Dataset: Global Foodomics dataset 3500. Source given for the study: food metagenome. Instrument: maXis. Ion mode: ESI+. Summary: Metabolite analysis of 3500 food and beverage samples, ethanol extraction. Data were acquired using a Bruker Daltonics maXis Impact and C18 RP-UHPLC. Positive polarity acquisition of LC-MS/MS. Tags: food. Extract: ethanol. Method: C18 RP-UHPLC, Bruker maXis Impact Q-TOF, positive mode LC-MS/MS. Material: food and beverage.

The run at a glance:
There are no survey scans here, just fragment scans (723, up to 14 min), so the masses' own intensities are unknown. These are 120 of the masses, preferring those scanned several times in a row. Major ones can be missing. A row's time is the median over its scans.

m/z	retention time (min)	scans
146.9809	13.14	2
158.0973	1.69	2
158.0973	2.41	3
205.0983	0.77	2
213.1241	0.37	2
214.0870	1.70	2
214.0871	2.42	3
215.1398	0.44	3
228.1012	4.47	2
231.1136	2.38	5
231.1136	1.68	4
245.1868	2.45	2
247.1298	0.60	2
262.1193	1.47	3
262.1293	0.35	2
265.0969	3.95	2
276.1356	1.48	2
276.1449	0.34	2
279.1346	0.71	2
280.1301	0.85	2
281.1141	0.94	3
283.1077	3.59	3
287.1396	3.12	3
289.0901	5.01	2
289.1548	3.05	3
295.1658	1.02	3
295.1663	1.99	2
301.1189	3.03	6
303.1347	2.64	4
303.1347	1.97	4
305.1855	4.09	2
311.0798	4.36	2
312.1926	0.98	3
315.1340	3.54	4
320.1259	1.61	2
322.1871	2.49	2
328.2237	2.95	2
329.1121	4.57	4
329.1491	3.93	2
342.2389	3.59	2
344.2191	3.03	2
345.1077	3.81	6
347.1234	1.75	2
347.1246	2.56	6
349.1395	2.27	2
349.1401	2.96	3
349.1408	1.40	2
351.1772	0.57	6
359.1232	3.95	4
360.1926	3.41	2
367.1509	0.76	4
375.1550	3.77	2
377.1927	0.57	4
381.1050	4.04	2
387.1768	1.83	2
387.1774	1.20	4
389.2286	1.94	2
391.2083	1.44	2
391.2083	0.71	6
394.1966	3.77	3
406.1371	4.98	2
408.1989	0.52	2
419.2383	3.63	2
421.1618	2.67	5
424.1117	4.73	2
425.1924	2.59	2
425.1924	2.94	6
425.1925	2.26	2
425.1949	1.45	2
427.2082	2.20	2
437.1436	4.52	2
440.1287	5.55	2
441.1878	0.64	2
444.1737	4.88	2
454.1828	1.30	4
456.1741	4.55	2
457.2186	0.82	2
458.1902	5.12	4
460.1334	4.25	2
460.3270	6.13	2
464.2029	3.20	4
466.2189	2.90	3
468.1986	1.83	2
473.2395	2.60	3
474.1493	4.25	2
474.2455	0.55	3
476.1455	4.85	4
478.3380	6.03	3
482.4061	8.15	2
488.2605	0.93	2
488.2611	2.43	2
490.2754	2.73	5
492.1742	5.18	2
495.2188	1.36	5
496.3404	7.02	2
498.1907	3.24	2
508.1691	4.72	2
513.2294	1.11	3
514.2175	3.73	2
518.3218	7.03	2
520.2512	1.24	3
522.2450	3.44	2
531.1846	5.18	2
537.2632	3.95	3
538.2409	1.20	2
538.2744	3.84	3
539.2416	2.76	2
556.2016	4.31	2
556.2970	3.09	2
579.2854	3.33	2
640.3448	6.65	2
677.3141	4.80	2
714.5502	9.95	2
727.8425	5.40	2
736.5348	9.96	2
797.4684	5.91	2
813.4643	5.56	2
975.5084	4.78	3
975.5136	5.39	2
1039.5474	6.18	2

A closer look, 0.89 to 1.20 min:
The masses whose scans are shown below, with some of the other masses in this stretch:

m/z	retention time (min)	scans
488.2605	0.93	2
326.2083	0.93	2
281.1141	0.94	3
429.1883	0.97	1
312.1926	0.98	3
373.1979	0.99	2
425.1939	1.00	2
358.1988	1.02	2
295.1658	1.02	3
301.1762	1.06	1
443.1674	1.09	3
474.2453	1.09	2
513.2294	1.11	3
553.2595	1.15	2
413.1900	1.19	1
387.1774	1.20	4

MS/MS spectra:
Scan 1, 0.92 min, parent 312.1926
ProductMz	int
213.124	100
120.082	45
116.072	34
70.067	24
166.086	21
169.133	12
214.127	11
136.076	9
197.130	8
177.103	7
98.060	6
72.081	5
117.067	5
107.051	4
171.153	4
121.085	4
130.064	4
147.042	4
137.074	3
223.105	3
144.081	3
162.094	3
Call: [M+H]+ of C15H25N3O4; probably Val-pro-pro, CC(C)C(N)C(=O)N1CCCC1C(=O)N1CCCC1C(=O)O or a near isomer. Class: Polypeptides.
Peaks:
- 72.081 C4H10N+
- 98.060 C5H8NO+
- 116.072 C5H10NO2+
- 117.067 C4H9N2O2+
- 120.082 C8H10N+
- 136.076 C8H10NO+
- 177.103 C10H13N2O+
- 197.130 C10H17N2O2+
- 213.124 C10H17N2O3+ (loss of C5H9NO)

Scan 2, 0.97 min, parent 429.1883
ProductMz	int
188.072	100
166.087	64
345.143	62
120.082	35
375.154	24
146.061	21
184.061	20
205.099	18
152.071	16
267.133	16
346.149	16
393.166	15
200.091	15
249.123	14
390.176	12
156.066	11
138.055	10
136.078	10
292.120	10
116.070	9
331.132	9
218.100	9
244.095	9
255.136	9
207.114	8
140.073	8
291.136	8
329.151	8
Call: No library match. Formula candidates: C19H29N2O9+ 0.67. Top candidate: [M+H]+ of C19H28N2O9. Under C19H29N2O9+: peaks explained: 393.166 C19H25N2O7+, 390.176 C17H28NO9+, 331.132 C17H19N2O5+, 329.151 C18H21N2O4+, 292.120 C15H18NO5+, 291.136 C15H19N2O4+, 255.136 C12H19N2O4+, 249.123 C13H17N2O3+, 207.114 C11H15N2O2+, 205.099 C11H13N2O2+, 188.072 C11H10NO2+, 184.061 C8H10NO4+, 166.087 C9H12NO2+, 156.066 C7H10NO3+, 152.071 C8H10NO2+, 146.061 C9H8NO+, 138.055 C7H8NO2+, 120.082 C8H10N+, 116.070 C5H10NO2+.

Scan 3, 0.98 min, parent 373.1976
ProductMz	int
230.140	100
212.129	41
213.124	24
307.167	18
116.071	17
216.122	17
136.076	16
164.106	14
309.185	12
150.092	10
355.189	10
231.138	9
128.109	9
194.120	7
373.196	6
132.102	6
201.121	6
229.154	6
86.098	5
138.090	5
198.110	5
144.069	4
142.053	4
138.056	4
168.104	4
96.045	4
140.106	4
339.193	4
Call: Ion C17H29N2O7+, likely [M+H]+ of C17H28N2O7; structure open. Class: Carboxylic acids and derivatives.
Peaks:
- 96.045 C5H6NO+
- 116.071 C5H10NO2+
- 128.109 C7H14NO+
- 132.102 C6H14NO2+
- 136.076 C8H10NO+
- 138.056 C7H8NO2+
- 150.092 C9H12NO+
- 168.104 C9H14NO2+
- 212.129 C11H18NO3+
- 213.124 C10H17N2O3+
- 230.140 C11H20NO4+
- 231.138 C15H19O2+
- 307.167 C16H23N2O4+
- 355.189 C17H27N2O6+ (loss of H2O)
- 373.196 C17H29N2O7+ precursor

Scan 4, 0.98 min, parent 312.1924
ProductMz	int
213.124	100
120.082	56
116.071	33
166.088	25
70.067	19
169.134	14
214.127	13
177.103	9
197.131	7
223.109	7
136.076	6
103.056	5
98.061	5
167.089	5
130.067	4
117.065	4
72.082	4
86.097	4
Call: [M+H]+ of C15H25N3O4; probably Val-pro-pro, CC(C)C(N)C(=O)N1CCCC1C(=O)N1CCCC1C(=O)O or a near isomer. Class: Polypeptides.
Peaks:
- 98.061 C5H8NO+
- 116.071 C5H10NO2+
- 120.082 C8H10N+
- 136.076 C8H10NO+
- 166.088 C9H12NO2+
- 169.134 C9H17N2O+
- 177.103 C10H13N2O+
- 213.124 C10H17N2O3+ (loss of C5H9NO)
- 223.109 C11H15N2O3+ (loss of C4H11NO)

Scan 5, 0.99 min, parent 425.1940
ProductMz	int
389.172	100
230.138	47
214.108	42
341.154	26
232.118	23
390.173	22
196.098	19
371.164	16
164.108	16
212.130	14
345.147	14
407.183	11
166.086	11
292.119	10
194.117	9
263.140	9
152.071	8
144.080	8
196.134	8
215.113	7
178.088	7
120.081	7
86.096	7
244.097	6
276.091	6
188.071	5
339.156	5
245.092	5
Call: Ion formula probably C20H29N2O8+.
Peaks:
- 86.096 C5H12N+
- 120.081 C8H10N+
- 152.071 C8H10NO2+
- 164.108 C10H14NO+
- 166.086 C9H12NO2+
- 178.088 C10H12NO2+
- 188.071 C11H10NO2+
- 196.098 C10H14NO3+
- 196.134 C11H18NO2+
- 212.130 C11H18NO3+
- 214.108 C10H16NO4+
- 232.118 C10H18NO5+
- 244.097 C14H14NO3+
- 245.092 C13H13N2O3+
- 263.140 C14H19N2O3+
- 292.119 C15H18NO5+
- 339.156 C16H23N2O6+ (loss of C4H6O2)
- 345.147 C18H21N2O5+
- 371.164 C20H23N2O5+ (loss of 3 H2O)
- 389.172 C20H25N2O6+ (loss of 2 H2O)
- 407.183 C20H27N2O7+ (loss of H2O)
Possible structures for C20H28N2O8 [M+H]+ (probability):
- 9% O=C(O)C(Cc1ccccc1)NC(=O)C1CCCN1CC1(O)OC(CO)C(O)C1O (in silico)
- 4% O=C(O)C(Cc1ccccc1)NC(=O)C1CCCN1CC(=O)C(O)C(O)C(O)CO (in silico)
- 87% other

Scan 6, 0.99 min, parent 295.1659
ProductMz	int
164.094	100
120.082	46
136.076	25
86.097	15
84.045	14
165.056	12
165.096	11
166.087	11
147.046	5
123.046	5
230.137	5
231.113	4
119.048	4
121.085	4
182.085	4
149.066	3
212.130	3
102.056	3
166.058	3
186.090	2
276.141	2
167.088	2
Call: The ion is C15H23N2O4+.
Peaks:
- 84.045 C4H6NO+
- 86.097 C5H12N+
- 120.082 C8H10N+
- 136.076 C8H10NO+
- 165.056 C9H9O3+
- 166.087 C9H12NO2+

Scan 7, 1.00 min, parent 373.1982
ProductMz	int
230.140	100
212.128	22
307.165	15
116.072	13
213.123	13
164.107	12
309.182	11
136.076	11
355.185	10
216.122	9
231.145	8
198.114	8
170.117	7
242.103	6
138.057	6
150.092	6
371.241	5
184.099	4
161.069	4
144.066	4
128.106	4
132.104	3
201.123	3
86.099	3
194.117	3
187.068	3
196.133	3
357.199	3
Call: Ion C17H29N2O7+, likely [M+H]+ of C17H28N2O7; structure open.
Peaks:
- 116.072 C5H10NO2+
- 136.076 C8H10NO+
- 150.092 C9H12NO+
- 164.107 C10H14NO+
- 184.099 C9H14NO3+
- 198.114 C10H16NO3+
- 212.128 C11H18NO3+
- 230.140 C11H20NO4+
- 242.103 C11H16NO5+
- 309.182 C16H25N2O4+ (loss of CH2O2 + H2O)

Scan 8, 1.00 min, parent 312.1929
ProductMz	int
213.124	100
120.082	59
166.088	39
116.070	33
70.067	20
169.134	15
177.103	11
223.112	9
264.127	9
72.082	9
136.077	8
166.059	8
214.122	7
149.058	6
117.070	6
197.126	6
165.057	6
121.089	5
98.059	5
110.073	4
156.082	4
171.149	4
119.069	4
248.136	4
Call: [M+H]+ of C15H25N3O4; probably Val-pro-pro, CC(C)C(N)C(=O)N1CCCC1C(=O)N1CCCC1C(=O)O or a near isomer.
Peaks:
- 116.070 C5H10NO2+
- 117.070 C9H9+
- 120.082 C8H10N+
- 136.077 C8H10NO+
- 169.134 C9H17N2O+
- 177.103 C10H13N2O+
- 213.124 C10H17N2O3+ (loss of C5H9NO)

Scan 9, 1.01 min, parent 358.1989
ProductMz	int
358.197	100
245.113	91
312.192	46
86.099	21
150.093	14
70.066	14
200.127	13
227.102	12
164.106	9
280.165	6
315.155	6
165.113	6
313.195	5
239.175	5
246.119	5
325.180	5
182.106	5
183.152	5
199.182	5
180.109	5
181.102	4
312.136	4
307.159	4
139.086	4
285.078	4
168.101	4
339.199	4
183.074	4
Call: Ion C16H28N3O6+, likely [M+H]+ of C16H27N3O6; structure open.

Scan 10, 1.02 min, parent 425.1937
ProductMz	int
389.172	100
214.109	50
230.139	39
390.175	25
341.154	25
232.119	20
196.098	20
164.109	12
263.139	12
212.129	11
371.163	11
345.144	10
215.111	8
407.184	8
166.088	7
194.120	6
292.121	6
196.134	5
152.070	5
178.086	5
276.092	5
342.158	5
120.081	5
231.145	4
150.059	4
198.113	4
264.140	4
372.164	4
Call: Ion formula probably C20H29N2O8+.
Peaks:
- 120.081 C8H10N+
- 166.088 C9H12NO2+
- 178.086 C10H12NO2+
- 196.098 C10H14NO3+
- 196.134 C11H18NO2+
- 198.113 C10H16NO3+
- 212.129 C11H18NO3+
- 214.109 C10H16NO4+
- 230.139 C11H20NO4+
- 232.119 C10H18NO5+
- 263.139 C14H19N2O3+
- 292.121 C15H18NO5+
- 345.144 C15H23NO8+•
- 371.163 C20H23N2O5+ (loss of 3 H2O)
- 389.172 C20H25N2O6+ (loss of 2 H2O)
- 407.184 C20H27N2O7+ (loss of H2O)
Possible structures for C20H28N2O8 [M+H]+ (probability):
- 9% O=C(O)C(Cc1ccccc1)NC(=O)C1CCCN1CC1(O)OC(CO)C(O)C1O (in silico)
- 4% O=C(O)C(Cc1ccccc1)NC(=O)C1CCCN1CC(=O)C(O)C(O)C(O)CO (in silico)
- 87% other

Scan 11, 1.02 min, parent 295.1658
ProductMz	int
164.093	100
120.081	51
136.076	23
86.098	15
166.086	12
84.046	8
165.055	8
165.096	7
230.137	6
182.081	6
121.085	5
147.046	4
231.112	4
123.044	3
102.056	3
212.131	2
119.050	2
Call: [M+H]+ of C15H22N2O4; probably H-Leu-Tyr-OH, CC(C)CC(N)C(=O)NC(Cc1ccc(O)cc1)C(=O)O or a near isomer.
Peaks:
- 86.098 C5H12N+
- 120.081 C8H10N+
- 136.076 C8H10NO+
- 164.093 C6H14NO4+
- 165.055 C9H9O3+
Possible structures for C15H22N2O4 [M+H]+ (probability):
- 15% H-Leu-Tyr-OH, CC(C)CC(N)C(=O)NC(Cc1ccc(O)cc1)C(=O)O
- 8% Ile-Tyr, CCC(C)C(N)C(=O)NC(Cc1ccc(O)cc1)C(=O)O
- 4% 2-(6-aminohexanoylamino)-3-(4-hydroxyphenyl)propanoic acid, NCCCCCC(=O)NC(Cc1ccc(O)cc1)C(=O)O
- 73% other

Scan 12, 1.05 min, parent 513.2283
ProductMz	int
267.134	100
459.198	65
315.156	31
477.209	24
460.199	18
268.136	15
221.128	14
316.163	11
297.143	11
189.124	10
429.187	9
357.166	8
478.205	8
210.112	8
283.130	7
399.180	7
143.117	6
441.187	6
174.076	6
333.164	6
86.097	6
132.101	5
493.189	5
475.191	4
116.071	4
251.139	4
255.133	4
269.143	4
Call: Ion C20H37N2O13+, likely [M+H]+ of C20H36N2O13; structure open.
Peaks:
- 86.097 C5H12N+
- 116.071 C5H10NO2+
- 189.124 C8H17N2O3+
- 221.128 C12H17N2O2+
- 267.134 C13H19N2O4+
- 315.156 C14H23N2O6+
- 316.163 C11H26NO9+
- 399.180 C18H27N2O8+
- 459.198 C20H31N2O10+ (loss of 3 H2O)
- 477.209 C20H33N2O11+ (loss of 2 H2O)

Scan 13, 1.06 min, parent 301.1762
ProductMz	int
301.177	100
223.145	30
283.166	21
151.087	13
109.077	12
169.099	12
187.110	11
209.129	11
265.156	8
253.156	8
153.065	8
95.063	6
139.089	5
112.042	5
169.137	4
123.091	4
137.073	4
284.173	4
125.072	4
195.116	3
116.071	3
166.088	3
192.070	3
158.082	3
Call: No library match. Formula candidates: C14H25N2O5+ 0.94. Top candidate: [M+H]+ of C14H24N2O5. Under C14H25N2O5+: assigned ions: 283.166 C14H23N2O4+, 265.156 C14H21N2O3+, 253.156 C13H21N2O3+, 223.145 C12H19N2O2+, 209.129 C11H17N2O2+, 169.099 C8H13N2O2+, 166.088 C9H12NO2+, 158.082 C7H12NO3+, 151.087 C8H11N2O+, 125.072 C6H9N2O+, 116.071 C5H10NO2+, 109.077 C6H9N2+. Neutral losses: H2O to 283.166, 2 H2O to 265.156.

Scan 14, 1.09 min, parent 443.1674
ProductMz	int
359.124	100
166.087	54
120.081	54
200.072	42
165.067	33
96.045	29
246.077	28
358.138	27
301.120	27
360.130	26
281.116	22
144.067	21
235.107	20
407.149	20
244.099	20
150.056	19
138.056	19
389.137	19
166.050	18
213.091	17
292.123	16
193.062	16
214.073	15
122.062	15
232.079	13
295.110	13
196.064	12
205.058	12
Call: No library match. Formula candidates: C19H27N2O10+ 0.44. Neutral losses: 3 H2O to 389.137, C6H10O5 to 281.116. Low-mass fragments fit 138.056 C7H8NO2+, 120.081 C8H10N+. Often a marker: 120.081 (phenylalanine immonium); isomers are possible.

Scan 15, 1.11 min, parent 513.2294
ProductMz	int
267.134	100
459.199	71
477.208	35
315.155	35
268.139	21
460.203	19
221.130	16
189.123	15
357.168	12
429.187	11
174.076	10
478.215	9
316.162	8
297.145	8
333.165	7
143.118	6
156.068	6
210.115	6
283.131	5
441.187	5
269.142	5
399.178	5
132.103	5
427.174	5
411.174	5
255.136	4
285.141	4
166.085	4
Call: Ion C20H37N2O13+, likely [M+H]+ of C20H36N2O13; structure open.
Peaks:
- 132.103 C6H14NO2+
- 143.118 C7H15N2O+
- 174.076 C7H12NO4+
- 221.130 C12H17N2O2+
- 255.136 C12H19N2O4+
- 267.134 C13H19N2O4+
- 315.155 C14H23N2O6+
- 316.162 C11H26NO9+
- 399.178 C18H27N2O8+
- 427.174 C19H27N2O9+
- 429.187 C19H29N2O9+
- 441.187 C20H29N2O9+
- 459.199 C20H31N2O10+ (loss of 3 H2O)
- 477.208 C20H33N2O11+ (loss of 2 H2O)

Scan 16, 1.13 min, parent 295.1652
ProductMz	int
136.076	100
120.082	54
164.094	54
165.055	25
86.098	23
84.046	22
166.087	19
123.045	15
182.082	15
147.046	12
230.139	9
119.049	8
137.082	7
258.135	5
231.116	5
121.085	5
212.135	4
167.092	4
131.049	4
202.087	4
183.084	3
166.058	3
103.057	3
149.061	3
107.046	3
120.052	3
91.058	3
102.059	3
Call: Tentatively H-Leu-Tyr-OH, CC(C)CC(N)C(=O)NC(Cc1ccc(O)cc1)C(=O)O or a related isomer (C15H22N2O4, [M+H]+).
Peaks:
- 84.046 C4H6NO+
- 119.049 C8H7O+
- 120.082 C8H10N+
- 123.045 C7H7O2+
- 131.049 C9H7O+
- 136.076 C8H10NO+
- 164.094 C9H12N2O+•
- 165.055 C9H9O3+
- 166.087 C9H12NO2+
- 182.082 C9H12NO3+
- 230.139 C11H20NO4+ (loss of C4H3N)
Possible structures for C15H22N2O4 [M+H]+ (probability):
- 14% H-Leu-Tyr-OH, CC(C)CC(N)C(=O)NC(Cc1ccc(O)cc1)C(=O)O
- 8% Ile-Tyr, CCC(C)C(N)C(=O)NC(Cc1ccc(O)cc1)C(=O)O
- 4% 2-(6-aminohexanoylamino)-3-(4-hydroxyphenyl)propanoic acid, NCCCCCC(=O)NC(Cc1ccc(O)cc1)C(=O)O
- 74% other

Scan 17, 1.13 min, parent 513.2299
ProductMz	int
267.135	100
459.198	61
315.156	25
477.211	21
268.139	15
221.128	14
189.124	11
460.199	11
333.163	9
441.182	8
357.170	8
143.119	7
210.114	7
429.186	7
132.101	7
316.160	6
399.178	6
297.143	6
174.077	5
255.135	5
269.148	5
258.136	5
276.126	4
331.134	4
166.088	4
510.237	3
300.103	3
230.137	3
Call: Ion C20H37N2O13+, likely [M+H]+ of C20H36N2O13; structure open.
Peaks:
- 143.119 C7H15N2O+
- 174.077 C7H12NO4+
- 189.124 C8H17N2O3+
- 210.114 C11H16NO3+
- 255.135 C12H19N2O4+
- 258.136 C12H20NO5+
- 267.135 C13H19N2O4+
- 315.156 C14H23N2O6+
- 399.178 C18H27N2O8+
- 459.198 C20H31N2O10+ (loss of 3 H2O)
- 477.211 C20H33N2O11+ (loss of 2 H2O)

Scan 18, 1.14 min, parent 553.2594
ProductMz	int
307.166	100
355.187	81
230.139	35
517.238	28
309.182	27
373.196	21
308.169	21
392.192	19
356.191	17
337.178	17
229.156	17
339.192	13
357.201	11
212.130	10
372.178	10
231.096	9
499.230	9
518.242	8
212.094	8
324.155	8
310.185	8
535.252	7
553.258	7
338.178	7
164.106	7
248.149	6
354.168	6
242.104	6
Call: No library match. Formula candidates: C27H41N2O8S+ 0.28. Neutral losses: 2 H2O to 517.238, C6H12O6 to 373.196.

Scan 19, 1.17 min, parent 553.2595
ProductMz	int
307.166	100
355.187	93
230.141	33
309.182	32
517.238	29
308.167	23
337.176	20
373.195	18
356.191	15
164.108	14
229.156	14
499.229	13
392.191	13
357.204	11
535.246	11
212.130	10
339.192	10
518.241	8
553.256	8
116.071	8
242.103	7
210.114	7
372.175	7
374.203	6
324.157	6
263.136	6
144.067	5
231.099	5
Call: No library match. Formula candidates: C27H41N2O8S+ 0.29. Neutral losses: 2 H2O to 517.238, 3 H2O to 499.229, C6H12O6 to 373.195, C12H20O10 to 229.156. Low-mass fragments fit 164.108 C10H14NO+, 144.067 C6H10NO3+, 116.071 C5H10NO2+.

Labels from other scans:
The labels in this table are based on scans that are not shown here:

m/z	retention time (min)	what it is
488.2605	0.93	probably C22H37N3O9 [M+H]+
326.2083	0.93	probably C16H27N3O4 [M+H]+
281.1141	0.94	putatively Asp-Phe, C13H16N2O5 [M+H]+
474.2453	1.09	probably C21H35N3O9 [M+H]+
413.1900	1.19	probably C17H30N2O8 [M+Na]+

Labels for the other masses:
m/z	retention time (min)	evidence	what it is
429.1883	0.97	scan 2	no label
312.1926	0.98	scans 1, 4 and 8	likely Val-pro-pro or an isomer, C15H25N3O4 [M+H]+
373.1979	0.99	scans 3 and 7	probably C17H28N2O7 [M+H]+
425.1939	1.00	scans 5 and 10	tentatively C20H29N2O8+
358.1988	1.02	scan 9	probably C16H27N3O6 [M+H]+
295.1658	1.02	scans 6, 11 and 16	likely H-Leu-Tyr-OH or an isomer, C15H22N2O4 [M+H]+
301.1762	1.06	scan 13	no label
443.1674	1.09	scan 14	no label
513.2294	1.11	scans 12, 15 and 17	probably C20H36N2O13 [M+H]+
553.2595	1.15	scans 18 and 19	no label
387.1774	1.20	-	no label